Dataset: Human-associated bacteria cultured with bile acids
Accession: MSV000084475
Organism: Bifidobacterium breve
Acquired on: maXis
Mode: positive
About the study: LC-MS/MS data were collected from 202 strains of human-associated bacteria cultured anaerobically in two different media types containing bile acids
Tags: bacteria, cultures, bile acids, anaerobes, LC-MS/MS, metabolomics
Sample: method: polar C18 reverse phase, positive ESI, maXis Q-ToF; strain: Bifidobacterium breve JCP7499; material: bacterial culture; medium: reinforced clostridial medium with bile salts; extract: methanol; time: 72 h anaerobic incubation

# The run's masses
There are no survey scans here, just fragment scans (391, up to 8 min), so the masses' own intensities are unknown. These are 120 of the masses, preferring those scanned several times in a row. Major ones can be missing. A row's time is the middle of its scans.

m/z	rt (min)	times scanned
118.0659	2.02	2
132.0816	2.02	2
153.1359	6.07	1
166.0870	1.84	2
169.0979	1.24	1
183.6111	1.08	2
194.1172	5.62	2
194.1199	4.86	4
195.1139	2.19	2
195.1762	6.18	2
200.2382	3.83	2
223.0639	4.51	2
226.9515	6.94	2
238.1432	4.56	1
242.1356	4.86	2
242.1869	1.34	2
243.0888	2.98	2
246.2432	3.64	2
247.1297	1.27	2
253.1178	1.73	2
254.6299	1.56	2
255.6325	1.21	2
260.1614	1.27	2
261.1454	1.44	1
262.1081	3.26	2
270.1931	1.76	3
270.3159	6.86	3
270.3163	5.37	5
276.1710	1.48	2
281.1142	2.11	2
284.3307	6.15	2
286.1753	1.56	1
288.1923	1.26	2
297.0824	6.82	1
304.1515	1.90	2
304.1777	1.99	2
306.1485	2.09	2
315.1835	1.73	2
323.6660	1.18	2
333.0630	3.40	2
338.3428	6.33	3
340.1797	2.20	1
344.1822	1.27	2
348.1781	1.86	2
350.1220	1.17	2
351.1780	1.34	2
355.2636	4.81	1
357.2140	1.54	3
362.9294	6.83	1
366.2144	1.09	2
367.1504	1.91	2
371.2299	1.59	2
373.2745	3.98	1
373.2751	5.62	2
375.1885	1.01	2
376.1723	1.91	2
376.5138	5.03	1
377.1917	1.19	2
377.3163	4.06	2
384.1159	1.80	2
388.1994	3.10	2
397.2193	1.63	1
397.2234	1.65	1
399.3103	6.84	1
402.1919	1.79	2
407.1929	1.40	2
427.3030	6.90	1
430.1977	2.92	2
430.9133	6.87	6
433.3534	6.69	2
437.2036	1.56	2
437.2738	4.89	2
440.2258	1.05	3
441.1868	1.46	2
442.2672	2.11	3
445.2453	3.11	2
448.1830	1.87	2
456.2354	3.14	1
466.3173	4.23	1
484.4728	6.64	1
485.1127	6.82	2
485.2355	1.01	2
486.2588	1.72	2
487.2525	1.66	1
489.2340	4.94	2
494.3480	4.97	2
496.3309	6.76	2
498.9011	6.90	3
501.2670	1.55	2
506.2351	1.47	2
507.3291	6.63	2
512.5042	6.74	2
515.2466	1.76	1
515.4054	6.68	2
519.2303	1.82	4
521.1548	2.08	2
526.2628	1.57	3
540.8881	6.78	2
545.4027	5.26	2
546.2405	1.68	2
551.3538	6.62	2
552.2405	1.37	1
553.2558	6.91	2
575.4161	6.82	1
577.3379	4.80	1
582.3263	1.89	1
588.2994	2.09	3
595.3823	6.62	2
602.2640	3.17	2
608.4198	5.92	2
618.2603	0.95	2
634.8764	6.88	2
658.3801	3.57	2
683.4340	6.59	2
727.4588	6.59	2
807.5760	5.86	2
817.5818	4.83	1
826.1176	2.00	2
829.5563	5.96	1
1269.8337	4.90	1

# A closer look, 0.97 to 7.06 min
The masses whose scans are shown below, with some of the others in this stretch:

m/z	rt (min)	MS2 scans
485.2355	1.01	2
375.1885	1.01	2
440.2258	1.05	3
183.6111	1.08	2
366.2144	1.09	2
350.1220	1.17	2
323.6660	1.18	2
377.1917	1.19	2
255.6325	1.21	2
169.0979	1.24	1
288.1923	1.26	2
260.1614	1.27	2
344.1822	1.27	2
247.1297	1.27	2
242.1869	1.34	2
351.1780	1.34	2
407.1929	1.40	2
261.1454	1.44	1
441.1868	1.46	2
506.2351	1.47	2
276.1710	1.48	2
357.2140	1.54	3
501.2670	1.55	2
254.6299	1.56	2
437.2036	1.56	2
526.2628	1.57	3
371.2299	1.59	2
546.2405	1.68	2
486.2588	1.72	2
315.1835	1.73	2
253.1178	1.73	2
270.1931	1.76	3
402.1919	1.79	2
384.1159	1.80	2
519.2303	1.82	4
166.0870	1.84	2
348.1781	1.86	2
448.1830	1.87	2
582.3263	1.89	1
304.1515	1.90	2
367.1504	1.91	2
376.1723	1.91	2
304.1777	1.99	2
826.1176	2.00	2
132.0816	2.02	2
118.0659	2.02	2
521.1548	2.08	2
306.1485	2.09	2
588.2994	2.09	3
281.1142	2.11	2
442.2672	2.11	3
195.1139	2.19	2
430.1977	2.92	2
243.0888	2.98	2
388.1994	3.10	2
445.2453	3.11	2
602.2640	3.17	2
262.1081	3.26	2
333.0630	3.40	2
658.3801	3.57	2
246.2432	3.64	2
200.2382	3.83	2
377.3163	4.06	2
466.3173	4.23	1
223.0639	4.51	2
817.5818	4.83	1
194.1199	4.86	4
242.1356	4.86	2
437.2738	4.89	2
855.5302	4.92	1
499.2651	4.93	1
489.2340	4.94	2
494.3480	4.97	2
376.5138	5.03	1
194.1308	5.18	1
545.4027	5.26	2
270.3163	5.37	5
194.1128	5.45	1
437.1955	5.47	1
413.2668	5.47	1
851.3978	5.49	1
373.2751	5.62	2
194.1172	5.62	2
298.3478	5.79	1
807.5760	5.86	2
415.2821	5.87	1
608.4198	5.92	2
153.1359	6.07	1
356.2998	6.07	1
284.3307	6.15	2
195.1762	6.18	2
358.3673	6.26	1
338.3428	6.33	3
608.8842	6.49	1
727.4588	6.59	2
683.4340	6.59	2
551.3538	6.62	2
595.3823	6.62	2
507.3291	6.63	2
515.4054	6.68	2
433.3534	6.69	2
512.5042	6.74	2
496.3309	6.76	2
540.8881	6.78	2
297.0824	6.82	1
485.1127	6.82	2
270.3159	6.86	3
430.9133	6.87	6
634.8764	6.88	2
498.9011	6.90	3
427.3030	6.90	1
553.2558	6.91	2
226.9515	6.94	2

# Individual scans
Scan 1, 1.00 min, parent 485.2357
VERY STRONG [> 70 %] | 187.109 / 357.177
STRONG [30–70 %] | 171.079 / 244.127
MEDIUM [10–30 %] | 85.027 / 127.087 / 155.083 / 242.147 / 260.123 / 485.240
Best ion formula, uncertain: C20H33N6O8+. A better scan would help confirm this.
Fragment ions:
m/z 485.240 C20H33N6O8+ precursor
m/z 357.177 C15H25N4O6+
m/z 260.123 C10H18N3O5+
m/z 244.127 C8H16N6O3+•
m/z 242.147 C6H20N5O5+
m/z 187.109 C8H15N2O3+
m/z 171.079 C10H9N3+•
m/z 127.087 C6H11N2O+

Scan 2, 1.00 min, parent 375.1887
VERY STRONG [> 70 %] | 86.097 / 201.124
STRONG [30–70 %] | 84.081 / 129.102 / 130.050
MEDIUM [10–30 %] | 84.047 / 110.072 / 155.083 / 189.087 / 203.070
C15H27N4O7+; most likely C15H26N4O7 as [M+H]+. No structure assigned. A better scan would help confirm this.
Fragment ions:
m/z 203.070 C12H11O3+
m/z 201.124 C9H17N2O3+
m/z 189.087 C7H13N2O4+
m/z 130.050 C5H8NO3+
m/z 129.102 C6H13N2O+
m/z 110.072 C5H8N3+
m/z 86.097 C5H12N+
m/z 84.081 C5H10N+
Ranked candidates for C15H26N4O7 [M+H]+:
Leu-Asn-Glu, CC(C)CC(N)C(=O)NC(CC(N)=O)C(=O)NC(CCC(=O)O)C(=O)O (0.06)
Ile-Asn-Glu, CCC(C)C(N)C(=O)NC(CC(N)=O)C(=O)NC(CCC(=O)O)C(=O)O (0.05)
none of these (0.89)

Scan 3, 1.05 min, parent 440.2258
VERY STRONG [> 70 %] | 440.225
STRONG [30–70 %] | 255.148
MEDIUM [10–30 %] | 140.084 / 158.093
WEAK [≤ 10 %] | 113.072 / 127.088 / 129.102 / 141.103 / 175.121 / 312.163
C18H30N7O6+; most likely C18H29N7O6 as [M+H]+. No structure assigned. Class: Polypeptides.
Fragment ions:
m/z 440.225 C18H30N7O6+ precursor
m/z 312.163 C8H22N7O6+
m/z 158.093 C6H12N3O2+
m/z 129.102 C6H13N2O+
m/z 113.072 C5H9N2O+
Ranked candidates for C18H29N7O6 [M+H]+:
N=C(N)NCCCC(NC(=O)C1CCCN1C(=O)CNC(=O)C1CCC(=O)N1)C(=O)O (in silico) (0.16)
none of these (0.84)

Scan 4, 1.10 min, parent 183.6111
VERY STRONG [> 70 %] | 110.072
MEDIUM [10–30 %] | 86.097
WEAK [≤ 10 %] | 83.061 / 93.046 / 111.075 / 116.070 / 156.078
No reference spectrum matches. No formula scored well.

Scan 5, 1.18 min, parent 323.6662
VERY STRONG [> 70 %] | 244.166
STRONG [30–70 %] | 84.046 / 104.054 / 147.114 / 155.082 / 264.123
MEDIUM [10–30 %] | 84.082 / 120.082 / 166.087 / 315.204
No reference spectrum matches. No formula scored well. Small ions: 84.082 C5H10N+. Commonly read as 84.082 (lysine or pipecolate immonium), though other structures fit.

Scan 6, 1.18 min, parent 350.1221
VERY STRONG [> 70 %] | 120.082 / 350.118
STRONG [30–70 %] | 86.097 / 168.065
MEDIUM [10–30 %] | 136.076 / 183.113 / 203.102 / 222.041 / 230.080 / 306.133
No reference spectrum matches. No formula scored well. Mass differences fit CO2 to 306.133. Small ions: 136.076 C8H10NO+, 120.082 C8H10N+, 86.097 C5H12N+. Commonly read as 136.076 (tyrosine immonium), 120.082 (phenylalanine immonium), 86.097 (leucine or isoleucine immonium), though other structures fit.

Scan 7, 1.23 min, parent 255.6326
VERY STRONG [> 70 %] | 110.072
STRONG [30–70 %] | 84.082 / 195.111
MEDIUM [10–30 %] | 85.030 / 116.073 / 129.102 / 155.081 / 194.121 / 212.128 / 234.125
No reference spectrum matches. No formula scored well.

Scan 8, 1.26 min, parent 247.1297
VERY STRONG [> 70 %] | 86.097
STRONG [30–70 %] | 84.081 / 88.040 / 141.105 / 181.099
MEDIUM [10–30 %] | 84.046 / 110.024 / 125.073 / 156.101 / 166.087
The ion is C10H19N2O5+. Class: Carboxylic acids and derivatives. A better scan would help confirm this.
Fragment ions:
m/z 156.101 C8H14NO2+ (loss of C2H5NO3)
m/z 110.024 C5H4NO2+
m/z 88.040 C3H6NO2+
m/z 86.097 C5H12N+
m/z 84.081 C5H10N+
Ranked candidates for C10H18N2O5 [M+H]+:
aspartylleucine, CC(C)CC(NC(=O)C(N)CC(=O)O)C(=O)O (0.13)
Asp-Ile, CCC(C)C(NC(=O)C(N)CC(=O)O)C(=O)O (0.06)
Leu-Asp, CC(C)CC(N)C(=O)NC(CC(=O)O)C(=O)O (0.05)
none of these (0.76)

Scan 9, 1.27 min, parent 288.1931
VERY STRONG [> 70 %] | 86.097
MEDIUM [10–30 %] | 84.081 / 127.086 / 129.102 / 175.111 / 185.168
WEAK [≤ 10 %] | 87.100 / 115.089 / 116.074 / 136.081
C13H26N3O4+; most likely C13H25N3O4 as [M+H]+. No structure assigned. A better scan would help confirm this.
Fragment ions:
m/z 175.111 C12H15O+
m/z 129.102 C6H13N2O+
m/z 127.086 C6H11N2O+
m/z 86.097 C5H12N+
m/z 84.081 C5H10N+
Ranked candidates for C13H25N3O4 [M+H]+:
Leu-Gly-Val, CC(C)CC(N)C(=O)NCC(=O)NC(C(=O)O)C(C)C (0.12)
Gly-Ile-Val, CCC(C)C(NC(=O)CN)C(=O)NC(C(=O)O)C(C)C (0.07)
Ile-Gly-Val, CCC(C)C(N)C(=O)NCC(=O)NC(C(=O)O)C(C)C (0.06)
none of these (0.75)

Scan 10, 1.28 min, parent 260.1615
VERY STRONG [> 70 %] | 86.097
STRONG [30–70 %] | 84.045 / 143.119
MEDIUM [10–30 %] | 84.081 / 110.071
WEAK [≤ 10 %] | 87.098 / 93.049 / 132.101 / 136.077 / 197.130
C11H22N3O4+; most likely C11H21N3O4 as [M+H]+. No structure assigned. Class: Carboxylic acids and derivatives.
Fragment ions:
m/z 143.119 C7H15N2O+
m/z 132.101 C6H14NO2+
m/z 110.071 C5H8N3+
m/z 84.081 C5H10N+
m/z 84.045 C4H6NO+
Ranked candidates for C11H21N3O4 [M+H]+:
Gly-Ile-Ala, CCC(C)C(NC(=O)CN)C(=O)NC(C)C(=O)O (0.09)
Gly-Ala-Ile, CCC(C)C(NC(=O)C(C)NC(=O)CN)C(=O)O (0.06)
Ala-Gly-Ile, CCC(C)C(NC(=O)CNC(=O)C(C)N)C(=O)O (0.04)
Gly-Leu-Ala, CC(C)CC(NC(=O)CN)C(=O)NC(C)C(=O)O (0.03)
none of these (0.78)

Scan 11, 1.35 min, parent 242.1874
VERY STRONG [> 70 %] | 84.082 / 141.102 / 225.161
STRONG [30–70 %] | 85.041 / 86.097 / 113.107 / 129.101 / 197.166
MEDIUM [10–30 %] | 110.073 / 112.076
Best ion formula, uncertain: C12H24N3O2+. A better scan would help confirm this.

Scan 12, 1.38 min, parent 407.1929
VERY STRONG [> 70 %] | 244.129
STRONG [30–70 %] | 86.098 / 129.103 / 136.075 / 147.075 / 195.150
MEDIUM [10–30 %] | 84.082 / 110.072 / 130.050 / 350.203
Best ion formula, uncertain: C19H27N4O6+.
Fragment ions:
m/z 244.129 C10H18N3O4+
m/z 147.075 C5H11N2O3+
m/z 136.075 C6H8N4+•
m/z 130.050 C5H8NO3+
m/z 129.103 C6H13N2O+
m/z 110.072 C5H8N3+
Ranked candidates for C19H26N4O6 [M+H]+:
Tyr-Pro-Gln, NC(=O)CCC(NC(=O)C1CCCN1C(=O)C(N)Cc1ccc(O)cc1)C(=O)O (0.33)
none of these (0.67)

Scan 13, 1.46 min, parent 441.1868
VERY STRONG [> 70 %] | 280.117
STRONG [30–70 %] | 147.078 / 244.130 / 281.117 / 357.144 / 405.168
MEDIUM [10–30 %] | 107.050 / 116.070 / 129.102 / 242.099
Best ion formula, uncertain: C20H29N2O9+.
Fragment ions:
m/z 405.168 C20H25N2O7+ (loss of 2 H2O)
m/z 357.144 C19H21N2O5+
m/z 281.117 C18H17O3+
m/z 280.117 C14H18NO5+
m/z 129.102 C6H13N2O+
m/z 116.070 C5H10NO2+
m/z 107.050 C7H7O+
Ranked candidates for C20H28N2O9 [M+H]+:
O=C(CNC(Cc1ccc(O)cc1)C(=O)N1CCCC1C(=O)O)C(O)C(O)C(O)CO (in silico) (0.08)
O=C(O)C1CCCN1C(=O)C(Cc1ccc(O)cc1)NCC1(O)OC(CO)C(O)C1O (in silico) (0.04)
none of these (0.88)

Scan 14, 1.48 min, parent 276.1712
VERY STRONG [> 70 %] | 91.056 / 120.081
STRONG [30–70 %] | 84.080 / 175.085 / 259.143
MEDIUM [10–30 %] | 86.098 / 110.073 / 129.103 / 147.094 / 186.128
C15H22N3O2+; most likely C15H21N3O2 as [M+H]+. No structure assigned. A better scan would help confirm this.
Fragment ions:
m/z 259.143 C15H19N2O2+ (loss of NH3)
m/z 186.128 C13H16N+ (loss of C2H6N2O2)
m/z 129.103 C6H13N2O+
m/z 120.081 C8H10N+
m/z 84.080 C5H10N+
Ranked candidates:
3-(4-aminobutyl)-6-benzylpiperazine-2,5-dione, NCCCCC1NC(=O)C(Cc2ccccc2)NC1=O as [M+H]+ (0.12)
Lysylphenylalanine, NCCCCC(N)C(=O)NC(Cc1ccccc1)C(=O)O as [M+H-H2O]+ (0.03)
none of these (0.85)

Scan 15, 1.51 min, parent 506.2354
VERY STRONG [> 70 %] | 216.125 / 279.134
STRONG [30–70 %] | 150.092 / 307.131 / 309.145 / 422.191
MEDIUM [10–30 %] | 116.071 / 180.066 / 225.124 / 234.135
C21H36N3O11+; most likely C21H35N3O11 as [M+H]+. No structure assigned.
Fragment ions:
m/z 422.191 C20H28N3O7+
m/z 309.145 C15H21N2O5+
m/z 279.134 C14H19N2O4+
m/z 234.135 C10H20NO5+
m/z 225.124 C11H17N2O3+
m/z 216.125 C13H16N2O+•
m/z 180.066 C9H10NO3+
m/z 150.092 C9H12NO+
m/z 116.071 C5H10NO2+
Ranked candidates for C21H35N3O11 [M+H]+:
CC(C)C(NCC(=O)C(O)C(O)C(O)CO)C(=O)NC(CCC(=O)O)C(=O)N1CCCC1C(=O)O (in silico) (0.13)
none of these (0.87)

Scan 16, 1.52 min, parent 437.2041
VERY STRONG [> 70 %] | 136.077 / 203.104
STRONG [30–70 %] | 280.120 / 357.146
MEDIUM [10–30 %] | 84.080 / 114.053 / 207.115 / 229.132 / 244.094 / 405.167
C20H29N4O7+; most likely C20H28N4O7 as [M+H]+. No structure assigned.
Fragment ions:
m/z 357.146 C19H21N2O5+
m/z 280.120 C17H16N2O2+•
m/z 229.132 C14H17N2O+
m/z 84.080 C5H10N+

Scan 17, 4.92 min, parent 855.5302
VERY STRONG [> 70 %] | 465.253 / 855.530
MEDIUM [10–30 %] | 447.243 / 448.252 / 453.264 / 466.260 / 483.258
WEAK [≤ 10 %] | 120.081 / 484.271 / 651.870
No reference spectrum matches. No formula scored well. Small ions: 120.081 C8H10N+.

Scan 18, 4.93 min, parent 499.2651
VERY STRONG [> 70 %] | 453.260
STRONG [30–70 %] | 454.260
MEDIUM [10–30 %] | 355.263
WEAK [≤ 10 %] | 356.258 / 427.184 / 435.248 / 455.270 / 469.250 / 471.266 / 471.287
Best ion formula, uncertain: C27H40NaO7+. A better scan would help confirm this.
Fragment ions:
m/z 453.260 C26H38NaO5+ (loss of CH2O2)
m/z 355.263 C24H35O2+

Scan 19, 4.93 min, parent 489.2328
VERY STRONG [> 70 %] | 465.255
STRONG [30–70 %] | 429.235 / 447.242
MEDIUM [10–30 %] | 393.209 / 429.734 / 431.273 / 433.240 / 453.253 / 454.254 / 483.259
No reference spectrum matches. No formula scored well.

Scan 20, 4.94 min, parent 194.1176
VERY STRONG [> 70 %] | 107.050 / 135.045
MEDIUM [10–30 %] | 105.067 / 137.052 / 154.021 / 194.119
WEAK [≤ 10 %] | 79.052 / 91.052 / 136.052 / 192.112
The ion is C11H16NO2+. A better scan would help confirm this.

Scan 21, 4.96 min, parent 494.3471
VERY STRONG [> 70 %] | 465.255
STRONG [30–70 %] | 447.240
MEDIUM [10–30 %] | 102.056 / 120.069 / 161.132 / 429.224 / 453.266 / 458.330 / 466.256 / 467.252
The ion is C28H48NO6+. A better scan would help confirm this. Much of the strong signal is not assigned to this ion.

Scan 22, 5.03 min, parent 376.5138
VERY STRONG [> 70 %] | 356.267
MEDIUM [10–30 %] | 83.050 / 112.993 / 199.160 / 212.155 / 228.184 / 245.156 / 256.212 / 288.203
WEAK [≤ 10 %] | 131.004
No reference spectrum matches. No formula scored well.

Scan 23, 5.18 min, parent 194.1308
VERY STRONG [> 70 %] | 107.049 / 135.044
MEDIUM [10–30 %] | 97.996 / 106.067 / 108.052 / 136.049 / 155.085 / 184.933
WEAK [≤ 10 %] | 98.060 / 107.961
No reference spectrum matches. Formula candidates: C8H21NO2P+ 0.09. Small ions: 107.049 C7H7O+.

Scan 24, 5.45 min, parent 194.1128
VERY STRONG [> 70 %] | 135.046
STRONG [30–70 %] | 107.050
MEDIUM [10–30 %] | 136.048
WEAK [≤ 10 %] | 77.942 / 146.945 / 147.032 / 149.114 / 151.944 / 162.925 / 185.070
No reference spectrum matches. No formula scored well.

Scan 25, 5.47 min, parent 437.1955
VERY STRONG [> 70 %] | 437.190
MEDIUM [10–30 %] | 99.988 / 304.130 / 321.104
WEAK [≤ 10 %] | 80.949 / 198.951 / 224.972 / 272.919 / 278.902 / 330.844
Best ion formula, uncertain: C24H30NaO6+. A better scan would help confirm this.

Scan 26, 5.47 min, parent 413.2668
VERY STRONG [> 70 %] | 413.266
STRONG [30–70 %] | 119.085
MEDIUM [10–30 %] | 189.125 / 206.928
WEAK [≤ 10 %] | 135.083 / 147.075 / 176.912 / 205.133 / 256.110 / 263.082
Best ion formula, uncertain: C24H38NaO4+. A better scan would help confirm this.

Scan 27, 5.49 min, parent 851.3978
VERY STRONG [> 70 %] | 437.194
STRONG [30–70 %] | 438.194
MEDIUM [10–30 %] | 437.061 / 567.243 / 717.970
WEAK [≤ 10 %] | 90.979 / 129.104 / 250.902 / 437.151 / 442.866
Best ion formula, uncertain: C48H60NaO12+. A better scan would help confirm this.
Fragment ions:
m/z 437.151 C30H22NaO2+
m/z 90.979 C3NaO2+

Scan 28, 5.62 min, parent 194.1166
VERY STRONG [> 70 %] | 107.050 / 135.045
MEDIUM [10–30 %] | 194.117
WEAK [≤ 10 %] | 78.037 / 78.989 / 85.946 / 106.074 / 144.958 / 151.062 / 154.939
The ion is C11H16NO2+. A better scan would help confirm this.

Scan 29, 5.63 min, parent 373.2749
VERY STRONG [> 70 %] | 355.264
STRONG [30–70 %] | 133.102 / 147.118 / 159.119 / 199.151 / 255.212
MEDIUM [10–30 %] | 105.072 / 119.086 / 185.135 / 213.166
The ion is C24H37O3+. Much of the strong signal is not assigned to this ion.

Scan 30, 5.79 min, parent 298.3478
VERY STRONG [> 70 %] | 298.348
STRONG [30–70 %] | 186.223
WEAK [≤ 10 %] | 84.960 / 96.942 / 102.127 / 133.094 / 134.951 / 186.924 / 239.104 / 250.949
Best ion formula, uncertain: C20H44N+.

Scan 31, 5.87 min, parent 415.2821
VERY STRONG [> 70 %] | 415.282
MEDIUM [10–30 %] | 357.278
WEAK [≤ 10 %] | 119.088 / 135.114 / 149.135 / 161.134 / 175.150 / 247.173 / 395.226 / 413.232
Likely Hyodeoxycholic acid, CC(CCC(=O)O)C1CCC2C3CC(O)C4CC(O)CCC4(C)C3CCC12C or a close isomer (C24H40O4, [M+Na]+).

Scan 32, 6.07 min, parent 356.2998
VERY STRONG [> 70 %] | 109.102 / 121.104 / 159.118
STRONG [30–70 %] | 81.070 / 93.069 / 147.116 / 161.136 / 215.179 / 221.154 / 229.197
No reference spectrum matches. No formula scored well. Small ions: 147.116 C11H15+, 109.102 C8H13+, 93.069 C7H9+, 81.070 C6H9+.

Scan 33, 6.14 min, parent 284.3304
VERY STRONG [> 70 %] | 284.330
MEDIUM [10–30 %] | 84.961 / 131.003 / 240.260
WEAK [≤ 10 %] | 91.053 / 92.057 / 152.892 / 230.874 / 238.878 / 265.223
Best ion formula, uncertain: C19H42N+. A better scan would help confirm this.

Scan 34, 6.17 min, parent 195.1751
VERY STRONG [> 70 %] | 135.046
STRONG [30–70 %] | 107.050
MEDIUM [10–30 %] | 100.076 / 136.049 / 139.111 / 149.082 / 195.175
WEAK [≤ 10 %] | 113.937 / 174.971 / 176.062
C13H23O+; most likely C13H22O as [M+H]+. No structure assigned. Much of the strong signal is not assigned to this ion.

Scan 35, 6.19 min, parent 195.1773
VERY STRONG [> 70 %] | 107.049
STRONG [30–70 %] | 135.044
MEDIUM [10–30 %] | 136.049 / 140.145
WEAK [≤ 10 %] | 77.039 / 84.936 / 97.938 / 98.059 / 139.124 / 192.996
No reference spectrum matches. No formula scored well.

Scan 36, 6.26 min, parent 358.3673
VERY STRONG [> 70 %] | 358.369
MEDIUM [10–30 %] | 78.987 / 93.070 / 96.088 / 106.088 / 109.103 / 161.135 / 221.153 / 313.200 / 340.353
Best ion formula, uncertain: C22H48NO2+. Much of the strong signal is not assigned to this ion.

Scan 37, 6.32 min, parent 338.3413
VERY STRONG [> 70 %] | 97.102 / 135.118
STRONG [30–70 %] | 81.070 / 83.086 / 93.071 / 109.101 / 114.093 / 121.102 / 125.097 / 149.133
C22H44NO+; most likely C22H43NO as [M+H]+. No structure assigned. Class: Fatty Acyls.
Fragment ions:
m/z 149.133 C11H17+
m/z 135.118 C10H15+
m/z 125.097 C8H13O+
m/z 109.101 C8H13+
m/z 97.102 C7H13+
m/z 83.086 C6H11+
m/z 81.070 C6H9+

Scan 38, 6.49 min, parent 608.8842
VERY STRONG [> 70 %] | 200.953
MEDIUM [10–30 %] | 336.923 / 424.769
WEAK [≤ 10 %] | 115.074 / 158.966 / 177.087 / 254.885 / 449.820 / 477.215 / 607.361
Likely inorganic or metal-containing ion. A better scan would help confirm this.

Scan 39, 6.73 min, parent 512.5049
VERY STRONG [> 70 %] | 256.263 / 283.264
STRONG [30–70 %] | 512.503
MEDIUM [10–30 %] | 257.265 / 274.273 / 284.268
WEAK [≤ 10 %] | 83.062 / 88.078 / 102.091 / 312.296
The ion is C32H66NO3+. A better scan would help confirm this.
Fragment ions:
m/z 512.503 C32H66NO3+ precursor
m/z 283.264 C18H35O2+
m/z 274.273 C16H36NO2+
m/z 256.263 C16H34NO+
m/z 102.091 C5H12NO+

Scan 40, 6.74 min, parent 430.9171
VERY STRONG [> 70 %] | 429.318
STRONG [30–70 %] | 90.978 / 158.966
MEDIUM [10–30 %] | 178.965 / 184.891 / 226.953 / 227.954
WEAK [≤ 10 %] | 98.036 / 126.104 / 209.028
Likely salt cluster ion.

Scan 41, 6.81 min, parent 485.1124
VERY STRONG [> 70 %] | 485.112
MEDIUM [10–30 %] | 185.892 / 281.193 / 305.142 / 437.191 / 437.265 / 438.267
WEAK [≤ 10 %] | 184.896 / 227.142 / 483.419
The ion is C23H21F3N2NaO3S+. This ion alone may not settle the call.

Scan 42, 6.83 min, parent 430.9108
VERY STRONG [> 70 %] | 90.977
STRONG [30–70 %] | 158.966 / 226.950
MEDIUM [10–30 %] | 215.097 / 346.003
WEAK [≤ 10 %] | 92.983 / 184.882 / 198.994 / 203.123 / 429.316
Likely salt cluster ion.

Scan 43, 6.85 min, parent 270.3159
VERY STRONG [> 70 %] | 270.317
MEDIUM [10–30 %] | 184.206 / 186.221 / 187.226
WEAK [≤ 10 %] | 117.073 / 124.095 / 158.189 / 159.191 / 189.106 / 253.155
The ion is C18H40N+.

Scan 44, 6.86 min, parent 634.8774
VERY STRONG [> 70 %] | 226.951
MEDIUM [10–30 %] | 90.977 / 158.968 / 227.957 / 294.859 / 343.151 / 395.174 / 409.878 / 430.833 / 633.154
Likely salt cluster ion.

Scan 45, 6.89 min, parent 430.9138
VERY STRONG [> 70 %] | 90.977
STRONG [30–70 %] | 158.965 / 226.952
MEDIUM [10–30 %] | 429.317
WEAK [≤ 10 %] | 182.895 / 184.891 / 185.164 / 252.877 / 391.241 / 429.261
Likely salt cluster ion.

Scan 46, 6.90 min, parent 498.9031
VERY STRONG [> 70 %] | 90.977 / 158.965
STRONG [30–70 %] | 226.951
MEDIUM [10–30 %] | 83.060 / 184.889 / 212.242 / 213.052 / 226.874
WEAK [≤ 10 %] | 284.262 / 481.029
Likely salt cluster ion.

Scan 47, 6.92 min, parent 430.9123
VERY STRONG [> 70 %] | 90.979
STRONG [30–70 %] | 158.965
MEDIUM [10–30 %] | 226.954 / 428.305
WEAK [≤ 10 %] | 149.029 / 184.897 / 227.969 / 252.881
Likely salt cluster ion. A better scan would help confirm this.

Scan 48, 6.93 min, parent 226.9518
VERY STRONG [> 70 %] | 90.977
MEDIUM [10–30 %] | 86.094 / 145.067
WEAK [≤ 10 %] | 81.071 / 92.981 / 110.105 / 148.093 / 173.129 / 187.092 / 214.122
Likely salt cluster ion. A better scan would help confirm this.

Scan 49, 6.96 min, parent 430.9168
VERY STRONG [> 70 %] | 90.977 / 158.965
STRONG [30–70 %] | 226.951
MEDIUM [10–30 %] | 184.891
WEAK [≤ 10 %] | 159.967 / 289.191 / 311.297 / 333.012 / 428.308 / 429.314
Likely salt cluster ion.

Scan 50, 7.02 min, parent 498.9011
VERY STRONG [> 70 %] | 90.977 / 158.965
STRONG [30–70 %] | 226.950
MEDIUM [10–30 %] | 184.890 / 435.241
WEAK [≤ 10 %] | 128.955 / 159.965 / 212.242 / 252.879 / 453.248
Likely salt cluster ion.

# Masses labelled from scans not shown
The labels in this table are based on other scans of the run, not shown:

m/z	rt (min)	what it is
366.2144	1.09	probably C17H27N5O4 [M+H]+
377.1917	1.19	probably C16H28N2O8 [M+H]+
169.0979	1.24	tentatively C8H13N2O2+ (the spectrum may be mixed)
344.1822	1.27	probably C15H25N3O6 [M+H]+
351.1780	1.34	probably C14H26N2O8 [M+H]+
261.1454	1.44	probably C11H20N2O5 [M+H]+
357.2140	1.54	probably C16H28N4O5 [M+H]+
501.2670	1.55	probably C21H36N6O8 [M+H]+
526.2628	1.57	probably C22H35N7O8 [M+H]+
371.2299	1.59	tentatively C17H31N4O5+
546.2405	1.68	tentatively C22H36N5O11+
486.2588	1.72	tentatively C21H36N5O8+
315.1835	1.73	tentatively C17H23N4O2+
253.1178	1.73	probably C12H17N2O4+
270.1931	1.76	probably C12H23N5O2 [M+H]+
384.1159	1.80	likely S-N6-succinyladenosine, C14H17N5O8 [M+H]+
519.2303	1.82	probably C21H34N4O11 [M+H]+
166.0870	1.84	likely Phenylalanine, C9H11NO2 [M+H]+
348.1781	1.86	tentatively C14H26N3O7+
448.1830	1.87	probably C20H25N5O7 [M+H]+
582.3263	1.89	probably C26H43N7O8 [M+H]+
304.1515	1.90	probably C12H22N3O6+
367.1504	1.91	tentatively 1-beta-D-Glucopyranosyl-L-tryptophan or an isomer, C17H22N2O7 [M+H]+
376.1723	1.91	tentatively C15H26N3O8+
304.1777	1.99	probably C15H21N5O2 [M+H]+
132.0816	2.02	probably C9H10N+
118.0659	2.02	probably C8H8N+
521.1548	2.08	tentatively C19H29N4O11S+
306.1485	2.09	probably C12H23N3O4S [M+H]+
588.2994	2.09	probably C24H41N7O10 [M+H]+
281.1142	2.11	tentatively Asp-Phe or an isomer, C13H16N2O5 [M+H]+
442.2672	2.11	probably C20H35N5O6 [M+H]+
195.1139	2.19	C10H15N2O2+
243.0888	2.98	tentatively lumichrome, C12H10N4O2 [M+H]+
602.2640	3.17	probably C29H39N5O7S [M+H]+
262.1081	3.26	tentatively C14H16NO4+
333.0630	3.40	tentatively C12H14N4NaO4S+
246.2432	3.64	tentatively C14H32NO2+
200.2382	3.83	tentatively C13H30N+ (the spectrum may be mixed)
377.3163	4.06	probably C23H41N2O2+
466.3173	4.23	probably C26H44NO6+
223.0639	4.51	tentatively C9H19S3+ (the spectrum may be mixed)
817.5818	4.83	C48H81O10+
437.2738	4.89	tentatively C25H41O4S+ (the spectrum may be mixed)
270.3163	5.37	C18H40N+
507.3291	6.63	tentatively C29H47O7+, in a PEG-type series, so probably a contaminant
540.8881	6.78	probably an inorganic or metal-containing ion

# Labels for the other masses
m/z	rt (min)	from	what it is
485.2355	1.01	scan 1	tentatively C20H33N6O8+
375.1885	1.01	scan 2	probably C15H26N4O7 [M+H]+
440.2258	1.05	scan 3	probably C18H29N7O6 [M+H]+
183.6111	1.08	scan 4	unknown
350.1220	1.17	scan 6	unknown
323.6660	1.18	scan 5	unknown
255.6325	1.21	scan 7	unknown
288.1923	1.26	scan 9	probably C13H25N3O4 [M+H]+
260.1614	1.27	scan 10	probably C11H21N3O4 [M+H]+
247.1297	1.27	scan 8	probably C10H19N2O5+
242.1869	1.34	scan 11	tentatively C12H24N3O2+
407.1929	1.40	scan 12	tentatively C19H27N4O6+
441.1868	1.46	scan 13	tentatively C20H29N2O9+
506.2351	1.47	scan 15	probably C21H35N3O11 [M+H]+
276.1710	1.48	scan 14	probably C15H21N3O2 [M+H]+
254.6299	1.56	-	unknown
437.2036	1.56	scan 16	probably C20H28N4O7 [M+H]+
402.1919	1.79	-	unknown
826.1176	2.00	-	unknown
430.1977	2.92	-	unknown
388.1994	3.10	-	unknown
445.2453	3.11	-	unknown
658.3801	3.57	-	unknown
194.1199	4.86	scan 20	probably C11H16NO2+
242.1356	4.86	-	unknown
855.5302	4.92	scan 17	unknown
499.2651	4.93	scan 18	tentatively C27H40NaO7+
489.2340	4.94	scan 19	unknown
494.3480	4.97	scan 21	probably C28H48NO6+ (the spectrum may be mixed)
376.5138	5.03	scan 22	unknown
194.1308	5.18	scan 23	unknown
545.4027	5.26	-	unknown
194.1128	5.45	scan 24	unknown
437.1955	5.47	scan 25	tentatively C24H30NaO6+
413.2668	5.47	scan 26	tentatively C24H38NaO4+
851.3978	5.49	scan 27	tentatively C48H60NaO12+
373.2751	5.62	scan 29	probably C24H37O3+ (the spectrum may be mixed)
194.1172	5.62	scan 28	probably C11H16NO2+
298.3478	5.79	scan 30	tentatively C20H44N+
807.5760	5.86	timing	probably [2M+Na]+ of the molecule that gives 415.2821 (likely Hyodeoxycholic acid or an isomer)
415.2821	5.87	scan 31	likely Hyodeoxycholic acid or an isomer, C24H40O4 [M+Na]+
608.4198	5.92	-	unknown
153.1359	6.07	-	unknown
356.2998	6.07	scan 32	unknown
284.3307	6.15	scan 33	tentatively C19H42N+
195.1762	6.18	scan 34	probably C13H22O [M+H]+ (the spectrum may be mixed)
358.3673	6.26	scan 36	tentatively C22H48NO2+ (the spectrum may be mixed)
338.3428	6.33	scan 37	probably C22H43NO [M+H]+
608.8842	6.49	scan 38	probably an inorganic or metal-containing ion
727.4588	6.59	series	likely a PEG-type polymer or detergent, in a series with steps of C2H4O
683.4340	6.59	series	likely a PEG-type polymer or detergent, in a series with steps of C2H4O
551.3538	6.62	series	likely a PEG-type polymer or detergent, in a series with steps of C2H4O
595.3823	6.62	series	likely a PEG-type polymer or detergent, in a series with steps of C2H4O
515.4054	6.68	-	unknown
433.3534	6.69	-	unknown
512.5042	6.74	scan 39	probably C32H66NO3+
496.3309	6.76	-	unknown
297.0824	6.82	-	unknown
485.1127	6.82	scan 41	probably C23H21F3N2NaO3S+
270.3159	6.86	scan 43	probably C18H40N+
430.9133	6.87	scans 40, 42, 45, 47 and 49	probably a salt cluster ion
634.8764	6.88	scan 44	probably a salt cluster ion
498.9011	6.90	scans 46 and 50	probably a salt cluster ion
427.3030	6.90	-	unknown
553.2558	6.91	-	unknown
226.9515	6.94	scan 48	probably a salt cluster ion

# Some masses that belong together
- At 5.87 min, 2 masses probably come from one molecule, likely Hyodeoxycholic acid or an isomer (C24H40O4): 415.2821 [M+Na]+ and 807.5760 [2M+Na]+.